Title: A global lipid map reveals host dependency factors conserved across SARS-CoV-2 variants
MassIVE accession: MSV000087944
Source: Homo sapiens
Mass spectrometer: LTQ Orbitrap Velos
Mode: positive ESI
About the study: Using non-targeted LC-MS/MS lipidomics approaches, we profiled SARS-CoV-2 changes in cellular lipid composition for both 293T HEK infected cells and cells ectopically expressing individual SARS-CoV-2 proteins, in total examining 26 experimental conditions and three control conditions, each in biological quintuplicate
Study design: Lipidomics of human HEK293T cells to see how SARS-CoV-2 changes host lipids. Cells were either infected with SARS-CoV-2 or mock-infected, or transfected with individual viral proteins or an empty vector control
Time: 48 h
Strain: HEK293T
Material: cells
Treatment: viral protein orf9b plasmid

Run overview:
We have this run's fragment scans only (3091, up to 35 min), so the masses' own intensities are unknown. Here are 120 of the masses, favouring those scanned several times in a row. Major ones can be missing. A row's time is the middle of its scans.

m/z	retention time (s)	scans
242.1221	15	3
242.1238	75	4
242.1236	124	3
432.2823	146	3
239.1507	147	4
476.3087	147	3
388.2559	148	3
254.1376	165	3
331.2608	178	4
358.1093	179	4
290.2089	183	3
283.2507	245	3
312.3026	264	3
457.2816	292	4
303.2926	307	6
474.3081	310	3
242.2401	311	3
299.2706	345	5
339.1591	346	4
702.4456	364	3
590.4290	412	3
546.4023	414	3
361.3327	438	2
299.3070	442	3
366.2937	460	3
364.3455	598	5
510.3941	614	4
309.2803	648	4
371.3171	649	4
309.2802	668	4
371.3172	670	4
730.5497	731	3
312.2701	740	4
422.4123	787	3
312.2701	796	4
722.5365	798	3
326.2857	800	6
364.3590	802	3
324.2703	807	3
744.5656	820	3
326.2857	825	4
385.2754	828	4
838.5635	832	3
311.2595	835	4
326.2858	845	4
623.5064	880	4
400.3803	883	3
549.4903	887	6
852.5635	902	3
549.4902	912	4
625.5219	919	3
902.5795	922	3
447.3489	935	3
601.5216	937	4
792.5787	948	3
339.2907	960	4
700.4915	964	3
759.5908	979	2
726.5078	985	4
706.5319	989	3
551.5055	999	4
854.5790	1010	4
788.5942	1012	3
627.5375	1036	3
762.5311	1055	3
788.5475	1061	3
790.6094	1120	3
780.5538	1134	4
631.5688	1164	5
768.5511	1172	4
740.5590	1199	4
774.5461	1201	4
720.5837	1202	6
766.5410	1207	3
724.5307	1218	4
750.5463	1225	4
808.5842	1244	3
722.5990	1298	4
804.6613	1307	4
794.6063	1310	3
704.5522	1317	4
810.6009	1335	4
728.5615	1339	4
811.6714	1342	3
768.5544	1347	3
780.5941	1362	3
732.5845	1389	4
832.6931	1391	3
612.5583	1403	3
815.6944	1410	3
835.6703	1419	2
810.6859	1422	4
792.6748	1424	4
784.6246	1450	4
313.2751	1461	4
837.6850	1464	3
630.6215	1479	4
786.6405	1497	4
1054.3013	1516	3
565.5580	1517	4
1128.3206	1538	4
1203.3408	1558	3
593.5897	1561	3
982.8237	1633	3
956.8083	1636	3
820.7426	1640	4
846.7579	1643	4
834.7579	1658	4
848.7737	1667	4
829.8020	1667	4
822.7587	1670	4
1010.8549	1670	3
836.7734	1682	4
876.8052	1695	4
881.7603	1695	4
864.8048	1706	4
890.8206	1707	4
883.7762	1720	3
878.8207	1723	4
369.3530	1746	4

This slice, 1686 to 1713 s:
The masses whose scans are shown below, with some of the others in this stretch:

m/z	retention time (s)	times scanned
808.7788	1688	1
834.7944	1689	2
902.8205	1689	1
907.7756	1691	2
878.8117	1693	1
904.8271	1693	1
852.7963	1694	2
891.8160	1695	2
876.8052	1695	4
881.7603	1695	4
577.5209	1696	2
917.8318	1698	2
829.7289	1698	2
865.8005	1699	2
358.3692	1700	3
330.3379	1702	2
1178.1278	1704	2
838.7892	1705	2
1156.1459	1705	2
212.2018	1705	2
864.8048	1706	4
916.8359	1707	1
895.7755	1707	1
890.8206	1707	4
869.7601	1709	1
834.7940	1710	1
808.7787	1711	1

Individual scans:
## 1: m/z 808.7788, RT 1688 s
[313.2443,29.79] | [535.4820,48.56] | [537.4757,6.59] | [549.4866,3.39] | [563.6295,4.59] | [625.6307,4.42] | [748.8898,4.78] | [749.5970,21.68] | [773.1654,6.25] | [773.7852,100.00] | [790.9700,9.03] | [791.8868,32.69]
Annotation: Best ion formula, uncertain: C51H102NO5+. Much of the strong signal is not assigned to this ion.

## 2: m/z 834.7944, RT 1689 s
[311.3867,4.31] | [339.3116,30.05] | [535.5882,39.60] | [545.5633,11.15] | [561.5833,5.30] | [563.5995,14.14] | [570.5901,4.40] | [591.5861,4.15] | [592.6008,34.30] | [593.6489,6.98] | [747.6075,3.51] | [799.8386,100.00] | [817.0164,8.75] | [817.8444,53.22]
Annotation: Ion formula C53H104NO5+; adduct and structure open. A better scan would help confirm this.

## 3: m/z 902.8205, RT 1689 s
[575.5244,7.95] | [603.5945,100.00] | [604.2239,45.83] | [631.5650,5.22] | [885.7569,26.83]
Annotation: Ion formula C57H108NO6+; adduct and structure open. A better scan would help confirm this.

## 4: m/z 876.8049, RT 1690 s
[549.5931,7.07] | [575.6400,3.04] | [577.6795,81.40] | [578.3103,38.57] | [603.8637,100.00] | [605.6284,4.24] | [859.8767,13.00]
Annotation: Best ion formula, uncertain: C55H106NO6+. Much of the strong signal is not assigned to this ion.

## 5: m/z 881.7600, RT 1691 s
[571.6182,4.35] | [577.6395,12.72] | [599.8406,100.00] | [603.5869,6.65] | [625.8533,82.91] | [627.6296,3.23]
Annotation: Ion formula C55H102NaO6+; adduct and structure open. A better scan would help confirm this. Much of the strong signal is not assigned to this ion.

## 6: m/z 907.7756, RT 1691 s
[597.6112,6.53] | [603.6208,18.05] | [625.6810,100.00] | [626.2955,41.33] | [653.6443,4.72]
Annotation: Ion formula C57H104NaO6+; adduct and structure open. A better scan would help confirm this.

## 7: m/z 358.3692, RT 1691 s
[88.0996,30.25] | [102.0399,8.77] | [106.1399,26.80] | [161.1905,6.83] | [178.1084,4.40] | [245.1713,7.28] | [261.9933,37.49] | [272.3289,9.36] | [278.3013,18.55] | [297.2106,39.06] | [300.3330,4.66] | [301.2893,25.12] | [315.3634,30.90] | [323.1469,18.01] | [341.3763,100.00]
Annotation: Best ion formula, uncertain: C22H48NO2+.

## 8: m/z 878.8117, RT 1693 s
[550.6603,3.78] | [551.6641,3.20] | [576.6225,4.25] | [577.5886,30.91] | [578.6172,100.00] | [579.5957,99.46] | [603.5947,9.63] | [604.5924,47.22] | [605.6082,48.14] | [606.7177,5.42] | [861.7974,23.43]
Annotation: Best ion formula, uncertain: C55H106NO6+. What was isolated is the M+2 isotope of that ion.

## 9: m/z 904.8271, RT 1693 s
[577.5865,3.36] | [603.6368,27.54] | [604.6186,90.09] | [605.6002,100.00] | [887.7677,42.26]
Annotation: Ion formula C57H108NO6+; adduct and structure open. What was isolated is the M+2 isotope of that ion.

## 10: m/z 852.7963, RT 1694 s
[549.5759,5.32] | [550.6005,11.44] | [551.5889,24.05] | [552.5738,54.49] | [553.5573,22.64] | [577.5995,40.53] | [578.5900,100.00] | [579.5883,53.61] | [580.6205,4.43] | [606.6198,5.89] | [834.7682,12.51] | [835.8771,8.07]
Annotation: Best ion formula, uncertain: C53H104NO6+. What was isolated is the M+2 isotope of that ion. Confidence 0.64.

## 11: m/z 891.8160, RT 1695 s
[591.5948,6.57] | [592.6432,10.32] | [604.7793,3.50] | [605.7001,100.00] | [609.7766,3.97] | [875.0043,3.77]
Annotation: Best ion formula, uncertain: C55H107N2O6+. Another ion of the same compound would help confirm this. Confidence 0.67.
Assigned peaks:
  605.7001 C43H89+
  592.6432 C40H82NO+

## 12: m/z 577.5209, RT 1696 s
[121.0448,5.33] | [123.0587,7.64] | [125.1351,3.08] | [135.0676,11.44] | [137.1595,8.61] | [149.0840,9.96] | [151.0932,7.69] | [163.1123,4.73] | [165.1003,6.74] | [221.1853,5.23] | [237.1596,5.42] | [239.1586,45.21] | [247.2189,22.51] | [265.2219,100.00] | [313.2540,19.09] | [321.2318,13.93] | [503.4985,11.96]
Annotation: Best ion formula, uncertain: C37H69O4+. A better scan would help confirm this. Much of the strong signal is not assigned to this ion.

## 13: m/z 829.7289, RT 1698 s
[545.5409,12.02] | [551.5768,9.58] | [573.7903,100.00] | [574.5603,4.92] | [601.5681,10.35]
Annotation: Ion formula C51H98NaO6+; adduct and structure open. A better scan would help confirm this. Much of the strong signal is not assigned to this ion.

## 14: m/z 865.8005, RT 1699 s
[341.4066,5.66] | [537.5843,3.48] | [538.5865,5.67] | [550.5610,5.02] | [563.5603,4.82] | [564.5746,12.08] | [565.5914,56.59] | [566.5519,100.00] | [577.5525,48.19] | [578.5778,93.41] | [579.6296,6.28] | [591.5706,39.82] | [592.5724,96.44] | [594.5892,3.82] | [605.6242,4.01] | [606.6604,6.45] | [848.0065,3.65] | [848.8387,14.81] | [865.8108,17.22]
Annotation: Best ion formula, uncertain: C53H105N2O6+. A better scan would help confirm this.

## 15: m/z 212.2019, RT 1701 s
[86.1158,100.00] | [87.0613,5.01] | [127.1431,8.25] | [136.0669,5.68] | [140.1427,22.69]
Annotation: Best ion formula, uncertain: C13H26NO+. Much of the strong signal is not assigned to this ion.

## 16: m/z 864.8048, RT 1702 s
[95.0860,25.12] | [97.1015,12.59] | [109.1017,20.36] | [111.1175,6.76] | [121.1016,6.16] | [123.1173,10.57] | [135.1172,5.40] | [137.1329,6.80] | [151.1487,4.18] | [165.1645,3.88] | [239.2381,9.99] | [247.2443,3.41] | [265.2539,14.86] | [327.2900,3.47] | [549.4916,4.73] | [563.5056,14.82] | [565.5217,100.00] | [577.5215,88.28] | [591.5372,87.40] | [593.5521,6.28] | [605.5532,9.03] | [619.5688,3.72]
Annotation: Level 3: TG 51:1 | C54H102O6 | [M+NH4]+. Only the total of carbons and double bonds is known.
Assigned peaks:
  605.5532 C39H73O4+
  593.5521 C38H73O4+
  591.5372 C38H71O4+
  577.5215 C37H69O4+
  565.5217 C36H69O4+
  563.5056 C36H67O4+
  549.4916 C35H65O4+
  265.2539 C18H33O+
  239.2381 C16H31O+
  151.1487 C11H19+
  137.1329 C10H17+
  135.1172 C10H15+
  123.1173 C9H15+
  121.1016 C9H13+
  111.1175 C8H15+
  109.1017 C8H13+
  97.1015 C7H13+
  95.0860 C7H11+

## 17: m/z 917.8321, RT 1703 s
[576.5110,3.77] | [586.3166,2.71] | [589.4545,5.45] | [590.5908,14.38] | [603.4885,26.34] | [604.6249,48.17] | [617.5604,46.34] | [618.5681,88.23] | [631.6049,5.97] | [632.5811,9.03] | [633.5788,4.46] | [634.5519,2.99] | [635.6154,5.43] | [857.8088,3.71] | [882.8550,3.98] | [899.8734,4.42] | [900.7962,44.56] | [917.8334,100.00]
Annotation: Best ion formula, uncertain: C57H109N2O6+. Another ion of the same compound would help confirm this. Confidence 0.79.
Assigned peaks:
  917.8334 C57H109N2O6+ (precursor)
  857.8088 C55H105N2O4+ (C2H4O2 lost)
  633.5788 C36H77N2O6+
  631.6049 C42H79O3+
  618.5681 C36H76NO6+
  603.4885 C37H65NO5+•
  590.5908 C39H76NO2+

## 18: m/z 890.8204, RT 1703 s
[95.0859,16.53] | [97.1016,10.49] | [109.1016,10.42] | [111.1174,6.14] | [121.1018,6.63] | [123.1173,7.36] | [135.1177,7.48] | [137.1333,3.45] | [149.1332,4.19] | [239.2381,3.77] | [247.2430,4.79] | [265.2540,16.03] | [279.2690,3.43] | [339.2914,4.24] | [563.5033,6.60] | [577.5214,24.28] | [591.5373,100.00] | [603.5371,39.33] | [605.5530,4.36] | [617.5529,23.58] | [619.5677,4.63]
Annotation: Lipid: TG 53:2 (C56H104O6, [M+NH4]+). Only the total of carbons and double bonds is known.
Assigned peaks:
  619.5677 C40H75O4+
  617.5529 C40H73O4+
  605.5530 C39H73O4+
  603.5371 C39H71O4+
  591.5373 C38H71O4+
  577.5214 C37H69O4+
  339.2914 C21H39O3+
  265.2540 C18H33O+
  247.2430 C18H31+
  149.1332 C11H17+
  135.1177 C10H15+
  123.1173 C9H15+
  121.1018 C9H13+
  111.1174 C8H15+
  109.1016 C8H13+
  97.1016 C7H13+
  95.0859 C7H11+

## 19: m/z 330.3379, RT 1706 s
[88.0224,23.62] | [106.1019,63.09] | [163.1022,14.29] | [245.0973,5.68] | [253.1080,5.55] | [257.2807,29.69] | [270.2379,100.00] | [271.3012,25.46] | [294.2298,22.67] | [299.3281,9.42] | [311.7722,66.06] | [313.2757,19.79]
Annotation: Ion formula C20H44NO2+; adduct and structure open. Much of the strong signal is not assigned to this ion.

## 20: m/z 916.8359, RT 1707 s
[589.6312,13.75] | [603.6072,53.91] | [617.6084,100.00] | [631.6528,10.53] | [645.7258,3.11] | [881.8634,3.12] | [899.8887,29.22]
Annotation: Best ion formula, uncertain: C58H110NO6+.

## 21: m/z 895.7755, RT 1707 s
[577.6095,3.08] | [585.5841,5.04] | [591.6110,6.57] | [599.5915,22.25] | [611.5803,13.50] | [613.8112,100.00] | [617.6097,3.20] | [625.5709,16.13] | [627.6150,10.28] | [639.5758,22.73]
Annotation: Elutes with scan 18, and together they fit one molecule, C56H104O6, as [M+NH4]+ there and [M+Na]+ here. So this ion is probably C56H104NaO6+.

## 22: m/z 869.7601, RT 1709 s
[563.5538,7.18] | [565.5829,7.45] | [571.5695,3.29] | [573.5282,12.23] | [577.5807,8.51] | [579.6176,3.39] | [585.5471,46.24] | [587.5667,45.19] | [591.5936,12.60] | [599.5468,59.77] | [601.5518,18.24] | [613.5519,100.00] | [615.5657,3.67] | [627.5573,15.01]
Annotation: Appears at about the same time as scan 16, and the two masses fit one molecule, C54H102O6, as [M+NH4]+ there and [M+Na]+ here. Going by this scan only: Best ion formula, uncertain: C56H101O6+. A better scan would help confirm this.

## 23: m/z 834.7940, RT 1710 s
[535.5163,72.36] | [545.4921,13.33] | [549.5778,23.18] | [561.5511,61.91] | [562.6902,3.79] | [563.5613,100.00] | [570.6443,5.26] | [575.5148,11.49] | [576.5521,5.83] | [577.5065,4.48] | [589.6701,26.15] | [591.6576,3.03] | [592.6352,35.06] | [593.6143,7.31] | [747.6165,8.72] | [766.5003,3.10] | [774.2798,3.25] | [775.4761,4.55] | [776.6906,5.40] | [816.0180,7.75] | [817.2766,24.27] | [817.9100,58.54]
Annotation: Best ion formula, uncertain: C53H104NO5+.

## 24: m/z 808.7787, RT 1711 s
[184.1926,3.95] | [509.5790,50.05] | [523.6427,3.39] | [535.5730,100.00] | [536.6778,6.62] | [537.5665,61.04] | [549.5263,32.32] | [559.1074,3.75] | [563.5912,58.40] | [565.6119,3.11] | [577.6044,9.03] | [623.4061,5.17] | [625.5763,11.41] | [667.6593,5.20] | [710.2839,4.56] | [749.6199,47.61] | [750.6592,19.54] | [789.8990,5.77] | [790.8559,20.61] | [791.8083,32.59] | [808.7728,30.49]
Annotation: Best ion formula, uncertain: C51H102NO5+.

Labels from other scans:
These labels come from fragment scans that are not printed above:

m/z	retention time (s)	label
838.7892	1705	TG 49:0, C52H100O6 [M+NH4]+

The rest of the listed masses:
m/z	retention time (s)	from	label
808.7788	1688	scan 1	tentatively C51H102NO5+ (the spectrum may be mixed)
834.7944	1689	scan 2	probably C53H104NO5+
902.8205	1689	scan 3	probably C57H108NO6+
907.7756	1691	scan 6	probably C57H104NaO6+
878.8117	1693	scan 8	perhaps an isotope peak of C55H106NO6+
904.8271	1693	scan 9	perhaps an isotope peak of C57H108NO6+
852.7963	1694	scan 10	perhaps an isotope peak of C53H104NO6+
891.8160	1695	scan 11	tentatively C55H107N2O6+
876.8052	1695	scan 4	tentatively C55H106NO6+ (the spectrum may be mixed)
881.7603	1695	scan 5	probably C55H102NaO6+ (the spectrum may be mixed)
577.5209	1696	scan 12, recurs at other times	tentatively C37H69O4+ (the spectrum may be mixed) (perhaps background, or a peak's tail)
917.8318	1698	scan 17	tentatively C57H109N2O6+
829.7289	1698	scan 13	probably C51H98NaO6+ (the spectrum may be mixed)
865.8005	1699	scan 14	tentatively C53H105N2O6+
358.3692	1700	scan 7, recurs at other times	tentatively C22H48NO2+ (perhaps background, or a peak's tail)
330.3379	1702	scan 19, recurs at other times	probably C20H44NO2+ (the spectrum may be mixed) (perhaps background, or a peak's tail)
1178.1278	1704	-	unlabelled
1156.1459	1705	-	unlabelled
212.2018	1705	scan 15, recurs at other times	tentatively C13H26NO+ (the spectrum may be mixed) (perhaps background, or a peak's tail)
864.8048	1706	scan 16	TG 51:1, C54H102O6 [M+NH4]+
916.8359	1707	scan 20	tentatively C58H110NO6+
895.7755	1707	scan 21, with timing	probably [M+Na]+ of the molecule that gives 890.8206 (TG 53:2)
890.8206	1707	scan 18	TG 53:2, C56H104O6 [M+NH4]+
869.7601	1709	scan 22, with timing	tentatively C56H101O6+, though it may just be [M+Na]+ of the molecule that gives 864.8048 (TG 51:1)
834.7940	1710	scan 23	tentatively C53H104NO5+
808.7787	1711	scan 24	tentatively C51H102NO5+

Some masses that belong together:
- At 1707 s, 2 masses probably come from one molecule, TG 53:2 (C56H104O6): 890.8206 [M+NH4]+ and 895.7755 [M+Na]+.